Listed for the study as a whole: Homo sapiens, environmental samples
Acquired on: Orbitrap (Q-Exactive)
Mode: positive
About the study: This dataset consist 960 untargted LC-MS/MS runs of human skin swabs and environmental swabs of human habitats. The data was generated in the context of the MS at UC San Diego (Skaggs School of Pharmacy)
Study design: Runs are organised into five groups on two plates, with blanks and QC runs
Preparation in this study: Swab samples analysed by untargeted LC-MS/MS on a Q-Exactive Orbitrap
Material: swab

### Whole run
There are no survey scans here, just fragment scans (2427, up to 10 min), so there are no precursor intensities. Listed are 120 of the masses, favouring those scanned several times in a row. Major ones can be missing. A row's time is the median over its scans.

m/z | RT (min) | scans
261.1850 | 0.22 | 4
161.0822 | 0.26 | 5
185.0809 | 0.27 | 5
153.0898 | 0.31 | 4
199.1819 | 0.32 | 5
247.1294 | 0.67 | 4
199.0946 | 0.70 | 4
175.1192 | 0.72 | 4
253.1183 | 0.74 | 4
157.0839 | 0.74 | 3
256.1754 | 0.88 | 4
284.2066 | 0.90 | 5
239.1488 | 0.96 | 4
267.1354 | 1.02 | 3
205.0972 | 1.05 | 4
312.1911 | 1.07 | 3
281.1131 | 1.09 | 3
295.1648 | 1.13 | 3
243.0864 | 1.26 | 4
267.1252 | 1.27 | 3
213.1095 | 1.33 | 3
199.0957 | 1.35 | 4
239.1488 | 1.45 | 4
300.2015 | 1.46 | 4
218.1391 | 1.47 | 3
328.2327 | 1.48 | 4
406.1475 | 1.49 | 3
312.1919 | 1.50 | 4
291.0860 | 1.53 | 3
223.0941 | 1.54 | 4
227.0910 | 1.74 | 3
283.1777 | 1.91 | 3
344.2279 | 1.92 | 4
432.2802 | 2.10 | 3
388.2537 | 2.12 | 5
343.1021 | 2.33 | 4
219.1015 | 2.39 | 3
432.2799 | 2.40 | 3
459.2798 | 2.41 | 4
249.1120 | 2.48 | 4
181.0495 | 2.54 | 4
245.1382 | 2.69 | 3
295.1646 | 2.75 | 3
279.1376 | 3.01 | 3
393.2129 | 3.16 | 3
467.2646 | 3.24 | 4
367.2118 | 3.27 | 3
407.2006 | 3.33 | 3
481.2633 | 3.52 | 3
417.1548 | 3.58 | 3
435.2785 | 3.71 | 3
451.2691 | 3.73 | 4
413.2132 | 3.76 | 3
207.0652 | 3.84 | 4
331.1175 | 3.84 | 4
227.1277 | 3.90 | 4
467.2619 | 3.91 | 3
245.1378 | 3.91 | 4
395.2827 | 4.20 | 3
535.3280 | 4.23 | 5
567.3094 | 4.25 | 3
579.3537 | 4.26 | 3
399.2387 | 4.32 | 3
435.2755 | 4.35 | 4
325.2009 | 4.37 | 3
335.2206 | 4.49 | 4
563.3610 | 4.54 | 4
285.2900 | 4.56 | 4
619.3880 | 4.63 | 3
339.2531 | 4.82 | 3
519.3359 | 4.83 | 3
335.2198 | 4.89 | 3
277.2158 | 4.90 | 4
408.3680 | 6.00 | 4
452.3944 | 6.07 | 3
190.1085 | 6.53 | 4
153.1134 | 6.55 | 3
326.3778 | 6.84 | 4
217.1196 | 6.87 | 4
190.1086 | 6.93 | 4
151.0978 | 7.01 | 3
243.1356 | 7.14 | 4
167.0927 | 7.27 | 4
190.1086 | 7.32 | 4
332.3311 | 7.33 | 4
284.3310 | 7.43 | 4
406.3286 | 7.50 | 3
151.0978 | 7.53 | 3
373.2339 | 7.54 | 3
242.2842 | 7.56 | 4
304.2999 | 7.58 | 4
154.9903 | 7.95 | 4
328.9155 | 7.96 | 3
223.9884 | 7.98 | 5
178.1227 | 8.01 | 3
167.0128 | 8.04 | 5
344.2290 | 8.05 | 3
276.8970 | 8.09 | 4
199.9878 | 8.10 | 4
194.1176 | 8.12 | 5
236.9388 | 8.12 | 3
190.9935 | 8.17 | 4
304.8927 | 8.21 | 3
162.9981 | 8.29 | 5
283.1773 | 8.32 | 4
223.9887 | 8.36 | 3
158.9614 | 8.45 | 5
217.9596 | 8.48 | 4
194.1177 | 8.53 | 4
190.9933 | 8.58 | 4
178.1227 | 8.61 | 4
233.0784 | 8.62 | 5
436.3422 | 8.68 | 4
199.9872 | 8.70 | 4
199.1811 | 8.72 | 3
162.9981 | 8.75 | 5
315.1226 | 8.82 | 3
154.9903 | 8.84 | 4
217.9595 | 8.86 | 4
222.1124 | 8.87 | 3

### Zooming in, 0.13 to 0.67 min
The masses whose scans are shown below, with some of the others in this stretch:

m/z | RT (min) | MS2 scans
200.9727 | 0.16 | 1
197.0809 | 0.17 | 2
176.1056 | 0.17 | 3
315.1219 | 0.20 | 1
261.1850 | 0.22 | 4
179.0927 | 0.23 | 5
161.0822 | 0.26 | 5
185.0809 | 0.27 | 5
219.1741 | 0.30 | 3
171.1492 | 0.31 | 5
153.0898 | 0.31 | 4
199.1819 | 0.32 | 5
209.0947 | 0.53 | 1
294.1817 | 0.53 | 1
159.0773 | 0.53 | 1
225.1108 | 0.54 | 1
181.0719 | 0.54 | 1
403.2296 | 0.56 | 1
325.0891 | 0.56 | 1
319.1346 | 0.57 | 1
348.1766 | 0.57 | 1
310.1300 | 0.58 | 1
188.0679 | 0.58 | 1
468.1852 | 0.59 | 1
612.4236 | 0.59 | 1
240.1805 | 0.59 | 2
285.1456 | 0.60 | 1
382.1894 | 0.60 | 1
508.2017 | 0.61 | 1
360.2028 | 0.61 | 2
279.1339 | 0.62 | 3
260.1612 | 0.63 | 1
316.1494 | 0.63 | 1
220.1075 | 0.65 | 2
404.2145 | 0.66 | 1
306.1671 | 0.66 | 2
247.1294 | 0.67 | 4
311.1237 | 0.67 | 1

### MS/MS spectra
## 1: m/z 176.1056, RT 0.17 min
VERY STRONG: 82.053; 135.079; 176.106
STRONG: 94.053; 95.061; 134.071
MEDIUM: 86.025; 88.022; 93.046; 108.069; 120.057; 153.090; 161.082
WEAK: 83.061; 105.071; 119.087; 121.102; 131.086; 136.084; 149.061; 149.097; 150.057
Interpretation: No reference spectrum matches. No confident formula. Small ions: 134.071 C7H8N3+.

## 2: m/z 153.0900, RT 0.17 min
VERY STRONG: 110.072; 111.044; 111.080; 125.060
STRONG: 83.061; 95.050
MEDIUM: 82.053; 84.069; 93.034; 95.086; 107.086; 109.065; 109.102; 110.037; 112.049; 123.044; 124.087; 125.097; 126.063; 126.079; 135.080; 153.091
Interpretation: Best ion formula, uncertain: C9H13O2+. This scan alone may not settle the call. Confidence 0.77.
Chance of each structure for C9H12O2 [M+H]+: 3,5-Dimethoxytoluene, COc1cc(C)cc(OC)c1, p=0.13; Trimethylhydroquinone, Cc1cc(O)c(C)c(C)c1O, p=0.05; 4-methyl-2-propylcyclopent-4-ene-1,3-dione, CCCC1C(=O)C=C(C)C1=O, p=0.05; 1-(5-methoxycyclohexa-1,4-dien-1-yl)ethanone, COC1=CCC=C(C(C)=O)C1, p=0.04; something else, p=0.73
Fragment ions: m/z 93.034 C6H5O+; m/z 95.050 C6H7O+; m/z 95.086 C7H11+; m/z 107.086 C8H11+; m/z 109.065 C7H9O+; m/z 109.102 C8H13+; m/z 111.044 C6H7O2+; m/z 111.080 C7H11O+; m/z 123.044 C7H7O2+; m/z 125.060 C7H9O2+; m/z 125.097 C8H13O+; m/z 135.080 C9H11O+; m/z 153.091 C9H13O2+ (precursor)

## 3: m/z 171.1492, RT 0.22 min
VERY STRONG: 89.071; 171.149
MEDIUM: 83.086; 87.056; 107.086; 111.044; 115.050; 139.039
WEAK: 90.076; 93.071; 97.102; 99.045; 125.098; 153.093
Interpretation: Likely formula C9H18N2O ([M+H]+, ion C9H19N2O+). Confidence 0.90.
Chance of each structure for C9H18N2O [M+H]+: 3-Cyclohexyl-1,1-dimethylurea, CN(C)C(=O)NC1CCCCC1, p=0.25; 1-Cyclohexyl-3-ethylurea, CCNC(=O)NC1CCCCC1, p=0.05; something else, p=0.70
Fragment ions: m/z 83.086 C6H11+; m/z 87.056 C3H7N2O+; m/z 89.071 C3H9N2O+; m/z 107.086 C8H11+; m/z 171.149 C9H19N2O+ (precursor)

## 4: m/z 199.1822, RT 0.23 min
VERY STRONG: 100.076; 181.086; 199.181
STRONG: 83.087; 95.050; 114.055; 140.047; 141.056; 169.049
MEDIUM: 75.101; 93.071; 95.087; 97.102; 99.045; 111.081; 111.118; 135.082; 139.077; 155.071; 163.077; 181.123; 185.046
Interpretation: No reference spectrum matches. No confident formula. Small ions: 111.081 C7H11O+, 100.076 C5H10NO+, 95.087 C7H11+.

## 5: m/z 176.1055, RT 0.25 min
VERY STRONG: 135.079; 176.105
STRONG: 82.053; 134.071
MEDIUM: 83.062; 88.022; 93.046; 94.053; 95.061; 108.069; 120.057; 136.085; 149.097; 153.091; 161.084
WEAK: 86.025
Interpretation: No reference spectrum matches. No confident formula.

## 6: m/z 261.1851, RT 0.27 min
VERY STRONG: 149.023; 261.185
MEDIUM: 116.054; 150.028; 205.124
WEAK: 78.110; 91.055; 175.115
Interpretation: Best ion formula, uncertain: C17H25O2+. This scan alone may not settle the call.

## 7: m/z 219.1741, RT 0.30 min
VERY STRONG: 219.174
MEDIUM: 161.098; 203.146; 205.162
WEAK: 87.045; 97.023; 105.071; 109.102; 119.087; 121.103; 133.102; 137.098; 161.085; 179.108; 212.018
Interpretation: Best ion formula, uncertain: C15H23O+.

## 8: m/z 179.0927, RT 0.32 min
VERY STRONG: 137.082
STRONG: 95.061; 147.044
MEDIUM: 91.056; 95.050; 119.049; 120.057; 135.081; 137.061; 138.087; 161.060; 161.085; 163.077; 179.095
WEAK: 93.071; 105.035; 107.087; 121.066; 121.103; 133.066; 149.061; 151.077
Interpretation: Best ion formula, uncertain: C8H11N4O+. This scan alone may not settle the call. Confidence 0.78.
Fragment ions: m/z 95.050 C6H7O+; m/z 95.061 C5H7N2+; m/z 137.082 C6H9N4+; m/z 179.095 C8H11N4O+ (precursor)

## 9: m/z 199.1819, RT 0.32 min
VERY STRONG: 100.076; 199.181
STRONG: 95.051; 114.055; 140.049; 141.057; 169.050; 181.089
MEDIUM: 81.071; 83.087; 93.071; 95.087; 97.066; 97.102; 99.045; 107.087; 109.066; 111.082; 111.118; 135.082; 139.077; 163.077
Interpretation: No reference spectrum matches. No confident formula. Small ions: 100.076 C5H10NO+, 81.071 C6H9+.

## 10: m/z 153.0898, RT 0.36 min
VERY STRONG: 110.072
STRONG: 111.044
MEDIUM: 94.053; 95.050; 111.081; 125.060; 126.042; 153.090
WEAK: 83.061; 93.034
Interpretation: Likely formula C9H12O2 ([M+H]+, ion C9H13O2+).

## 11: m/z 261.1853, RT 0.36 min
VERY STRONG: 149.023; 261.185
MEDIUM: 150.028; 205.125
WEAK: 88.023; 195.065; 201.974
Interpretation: Best ion formula, uncertain: C17H25O2+. This scan alone may not settle the call.

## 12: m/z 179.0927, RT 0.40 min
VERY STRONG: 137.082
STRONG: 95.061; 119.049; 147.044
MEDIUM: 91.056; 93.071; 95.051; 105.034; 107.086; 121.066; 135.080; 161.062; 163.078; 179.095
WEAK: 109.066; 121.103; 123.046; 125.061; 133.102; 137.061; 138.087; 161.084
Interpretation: Best ion formula, uncertain: C8H11N4O+. This scan alone may not settle the call. Confidence 0.78.
Fragment ions: m/z 95.061 C5H7N2+; m/z 137.082 C6H9N4+; m/z 179.095 C8H11N4O+ (precursor)

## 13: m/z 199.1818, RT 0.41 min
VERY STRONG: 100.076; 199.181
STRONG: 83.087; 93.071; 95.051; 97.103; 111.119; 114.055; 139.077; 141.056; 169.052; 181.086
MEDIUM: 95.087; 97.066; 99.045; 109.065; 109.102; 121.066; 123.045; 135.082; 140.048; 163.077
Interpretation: Reads as inorganic or metal-containing ion. This scan alone may not settle the call. Confidence 0.66.

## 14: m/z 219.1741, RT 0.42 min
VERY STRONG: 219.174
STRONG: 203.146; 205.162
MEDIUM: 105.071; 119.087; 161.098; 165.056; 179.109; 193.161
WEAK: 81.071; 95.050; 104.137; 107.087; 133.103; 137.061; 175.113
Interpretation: Composition C15H23O+; not identified further.

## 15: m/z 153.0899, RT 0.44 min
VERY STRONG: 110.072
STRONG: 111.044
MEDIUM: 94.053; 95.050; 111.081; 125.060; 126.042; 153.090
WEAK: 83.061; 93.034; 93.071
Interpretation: Likely formula C9H12O2 ([M+H]+, ion C9H13O2+).

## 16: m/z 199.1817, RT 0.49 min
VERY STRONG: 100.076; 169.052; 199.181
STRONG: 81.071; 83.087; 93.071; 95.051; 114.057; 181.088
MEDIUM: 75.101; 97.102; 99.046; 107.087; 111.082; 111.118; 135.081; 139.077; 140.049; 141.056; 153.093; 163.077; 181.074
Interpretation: Reads as inorganic or metal-containing ion. This scan alone may not settle the call. Confidence 0.70.

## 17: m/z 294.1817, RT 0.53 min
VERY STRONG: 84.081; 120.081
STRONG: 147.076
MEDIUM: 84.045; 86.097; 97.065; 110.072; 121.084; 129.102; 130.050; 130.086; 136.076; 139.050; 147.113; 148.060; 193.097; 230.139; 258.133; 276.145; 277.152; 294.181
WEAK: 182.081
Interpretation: Likely formula C15H23N3O3 ([M+H]+, ion C15H24N3O3+). Confidence 0.95.
Chance of each structure for C15H23N3O3 [M+H]+: Lysylphenylalanine, NCCCCC(N)C(=O)NC(Cc1ccccc1)C(=O)O, p=0.47; phenylalanyllysine, NCCCCC(NC(=O)C(N)Cc1ccccc1)C(=O)O, p=0.11; something else, p=0.42
Fragment ions: m/z 84.045 C4H6NO+; m/z 84.081 C5H10N+; m/z 86.097 C5H12N+; m/z 97.065 C6H9O+; m/z 110.072 C5H8N3+; m/z 120.081 C8H10N+; m/z 129.102 C6H13N2O+; m/z 130.050 C5H8NO3+; m/z 130.086 C6H12NO2+; m/z 136.076 C8H10NO+; m/z 139.050 C6H7N2O2+; m/z 147.076 C5H11N2O3+; m/z 147.113 C6H15N2O2+; m/z 182.081 C9H12NO3+; m/z 193.097 C10H13N2O2+; m/z 294.181 C15H24N3O3+ (precursor)

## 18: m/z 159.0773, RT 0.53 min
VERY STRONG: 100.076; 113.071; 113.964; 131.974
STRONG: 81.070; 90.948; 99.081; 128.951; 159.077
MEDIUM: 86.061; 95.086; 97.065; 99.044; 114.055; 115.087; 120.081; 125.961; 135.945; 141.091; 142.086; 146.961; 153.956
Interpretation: Best ion formula, uncertain: C6H11N2O3+.

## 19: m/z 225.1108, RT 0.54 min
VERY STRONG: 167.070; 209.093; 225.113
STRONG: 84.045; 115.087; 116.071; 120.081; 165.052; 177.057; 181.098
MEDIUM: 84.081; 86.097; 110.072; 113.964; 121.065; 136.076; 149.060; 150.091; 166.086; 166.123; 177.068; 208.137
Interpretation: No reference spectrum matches. No confident formula. Small ions: 120.081 C8H10N+, 116.071 C5H10NO2+, 115.087 C5H11N2O+, 86.097 C5H12N+, 84.081 C5H10N+.

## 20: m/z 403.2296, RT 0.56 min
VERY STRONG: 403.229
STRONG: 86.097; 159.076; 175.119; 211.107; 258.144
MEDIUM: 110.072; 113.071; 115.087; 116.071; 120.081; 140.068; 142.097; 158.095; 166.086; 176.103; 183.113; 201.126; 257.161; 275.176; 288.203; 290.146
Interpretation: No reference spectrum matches. Formula candidates: C16H31N6O6+, score 0.09. Small ions: 159.076 C6H11N2O3+, 142.097 C6H12N3O+, 120.081 C8H10N+, 116.071 C5H10NO2+, 115.087 C5H11N2O+, 113.071 C5H9N2O+, 86.097 C5H12N+.

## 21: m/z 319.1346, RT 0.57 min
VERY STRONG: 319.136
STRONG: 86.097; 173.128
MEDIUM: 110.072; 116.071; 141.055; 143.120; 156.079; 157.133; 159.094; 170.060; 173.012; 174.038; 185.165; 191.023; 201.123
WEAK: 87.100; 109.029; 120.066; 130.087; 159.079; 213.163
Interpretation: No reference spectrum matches. No confident formula. Small ions: 120.066 C4H10NO3+, 116.071 C5H10NO2+, 86.097 C5H12N+.

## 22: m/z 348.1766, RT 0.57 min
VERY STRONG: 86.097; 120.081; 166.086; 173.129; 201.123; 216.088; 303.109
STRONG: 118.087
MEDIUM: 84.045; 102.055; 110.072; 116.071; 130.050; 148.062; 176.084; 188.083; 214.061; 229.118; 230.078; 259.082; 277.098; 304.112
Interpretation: Likely formula C14H25N3O7 ([M+H]+, ion C14H26N3O7+). This scan alone may not settle the call. Confidence 0.83.
Chance of each structure for C14H25N3O7 [M+H]+: Leu-Ser-Glu, CC(C)CC(N)C(=O)NC(CO)C(=O)NC(CCC(=O)O)C(=O)O, p=0.14; something else, p=0.86
Fragment ions: m/z 84.045 C4H6NO+; m/z 86.097 C5H12N+; m/z 102.055 C4H8NO2+; m/z 110.072 C5H8N3+; m/z 116.071 C5H10NO2+; m/z 118.087 C5H12NO2+; m/z 120.081 C8H10N+; m/z 130.050 C5H8NO3+; m/z 148.062 C8H8N2O+•; m/z 166.086 C9H12NO2+; m/z 173.129 C8H17N2O2+; m/z 176.084 C11H12O2+•; m/z 188.083 C10H10N3O+; m/z 201.123 C9H17N2O3+; m/z 216.088 C9H14NO5+; m/z 229.118 C10H17N2O4+; m/z 259.082 C11H15O7+

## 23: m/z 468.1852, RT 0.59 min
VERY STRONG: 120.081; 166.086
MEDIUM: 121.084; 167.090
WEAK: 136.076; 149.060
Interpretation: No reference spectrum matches. No confident formula. Small ions: 120.081 C8H10N+.

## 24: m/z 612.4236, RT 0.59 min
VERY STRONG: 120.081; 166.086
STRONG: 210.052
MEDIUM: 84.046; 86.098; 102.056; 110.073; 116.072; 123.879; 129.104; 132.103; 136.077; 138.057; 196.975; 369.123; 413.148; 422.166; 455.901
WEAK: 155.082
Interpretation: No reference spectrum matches. No confident formula. Small ions: 120.081 C8H10N+, 102.056 C4H8NO2+.

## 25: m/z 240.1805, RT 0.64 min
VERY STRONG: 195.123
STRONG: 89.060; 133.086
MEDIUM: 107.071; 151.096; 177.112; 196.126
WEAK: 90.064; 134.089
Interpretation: [M+NH4]+ of C10H22O5, probably 3,6,9,12-Tetraoxatetradecan-1-ol, CCOCCOCCOCCOCCO. Confidence 0.73. Class: Organooxygen compounds.
Chance of each structure for C10H22O5 [M+NH4]+: 3,6,9,12-Tetraoxatetradecan-1-ol, CCOCCOCCOCCOCCO, p=0.73; something else, p=0.27
Fragment ions: m/z 89.060 C4H9O2+; m/z 107.071 C4H11O3+ from *OCCOCCO; m/z 151.096 C6H15O4+ from *OCCOCCOCCO; m/z 177.112 C8H17O4+; m/z 195.123 C8H19O5+

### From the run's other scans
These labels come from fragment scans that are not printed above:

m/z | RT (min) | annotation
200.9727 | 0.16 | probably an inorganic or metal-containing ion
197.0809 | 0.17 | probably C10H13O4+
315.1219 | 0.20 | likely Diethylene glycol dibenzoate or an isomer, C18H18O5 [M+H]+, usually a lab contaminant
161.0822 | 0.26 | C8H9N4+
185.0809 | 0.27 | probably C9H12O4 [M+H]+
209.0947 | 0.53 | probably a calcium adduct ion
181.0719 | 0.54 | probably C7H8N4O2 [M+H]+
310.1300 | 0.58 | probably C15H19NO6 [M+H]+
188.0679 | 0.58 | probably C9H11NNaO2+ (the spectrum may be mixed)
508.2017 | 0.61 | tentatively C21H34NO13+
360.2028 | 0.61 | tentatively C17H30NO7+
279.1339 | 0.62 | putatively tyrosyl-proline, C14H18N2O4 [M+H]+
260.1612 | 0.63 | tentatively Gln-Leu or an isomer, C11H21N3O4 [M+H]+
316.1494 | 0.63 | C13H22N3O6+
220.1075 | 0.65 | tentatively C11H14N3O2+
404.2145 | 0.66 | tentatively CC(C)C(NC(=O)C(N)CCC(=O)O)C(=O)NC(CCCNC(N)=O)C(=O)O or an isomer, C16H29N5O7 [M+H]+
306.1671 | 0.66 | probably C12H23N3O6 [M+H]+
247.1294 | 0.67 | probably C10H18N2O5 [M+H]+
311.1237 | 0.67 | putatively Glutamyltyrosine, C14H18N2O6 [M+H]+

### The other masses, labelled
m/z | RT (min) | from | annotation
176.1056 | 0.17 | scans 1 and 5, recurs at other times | unknown (perhaps background, or a peak's tail)
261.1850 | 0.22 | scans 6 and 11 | tentatively C17H25O2+
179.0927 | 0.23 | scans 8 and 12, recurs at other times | tentatively C8H11N4O+ (perhaps background, or a peak's tail)
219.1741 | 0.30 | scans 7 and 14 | tentatively C15H23O+
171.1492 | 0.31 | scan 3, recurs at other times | probably C9H18N2O [M+H]+ (perhaps background, or a peak's tail)
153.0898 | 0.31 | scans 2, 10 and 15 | probably C9H12O2 [M+H]+
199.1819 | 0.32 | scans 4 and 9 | unknown
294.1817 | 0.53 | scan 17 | probably C15H23N3O3 [M+H]+
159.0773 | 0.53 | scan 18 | tentatively C6H11N2O3+
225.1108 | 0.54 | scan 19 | unknown
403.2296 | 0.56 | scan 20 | unknown
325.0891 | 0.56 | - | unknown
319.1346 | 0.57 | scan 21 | unknown
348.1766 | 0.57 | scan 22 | probably C14H25N3O7 [M+H]+
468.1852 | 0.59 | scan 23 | unknown
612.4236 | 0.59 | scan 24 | unknown
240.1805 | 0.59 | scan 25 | likely 3,6,9,12-Tetraoxatetradecan-1-ol, C10H22O5 [M+NH4]+, usually a lab contaminant
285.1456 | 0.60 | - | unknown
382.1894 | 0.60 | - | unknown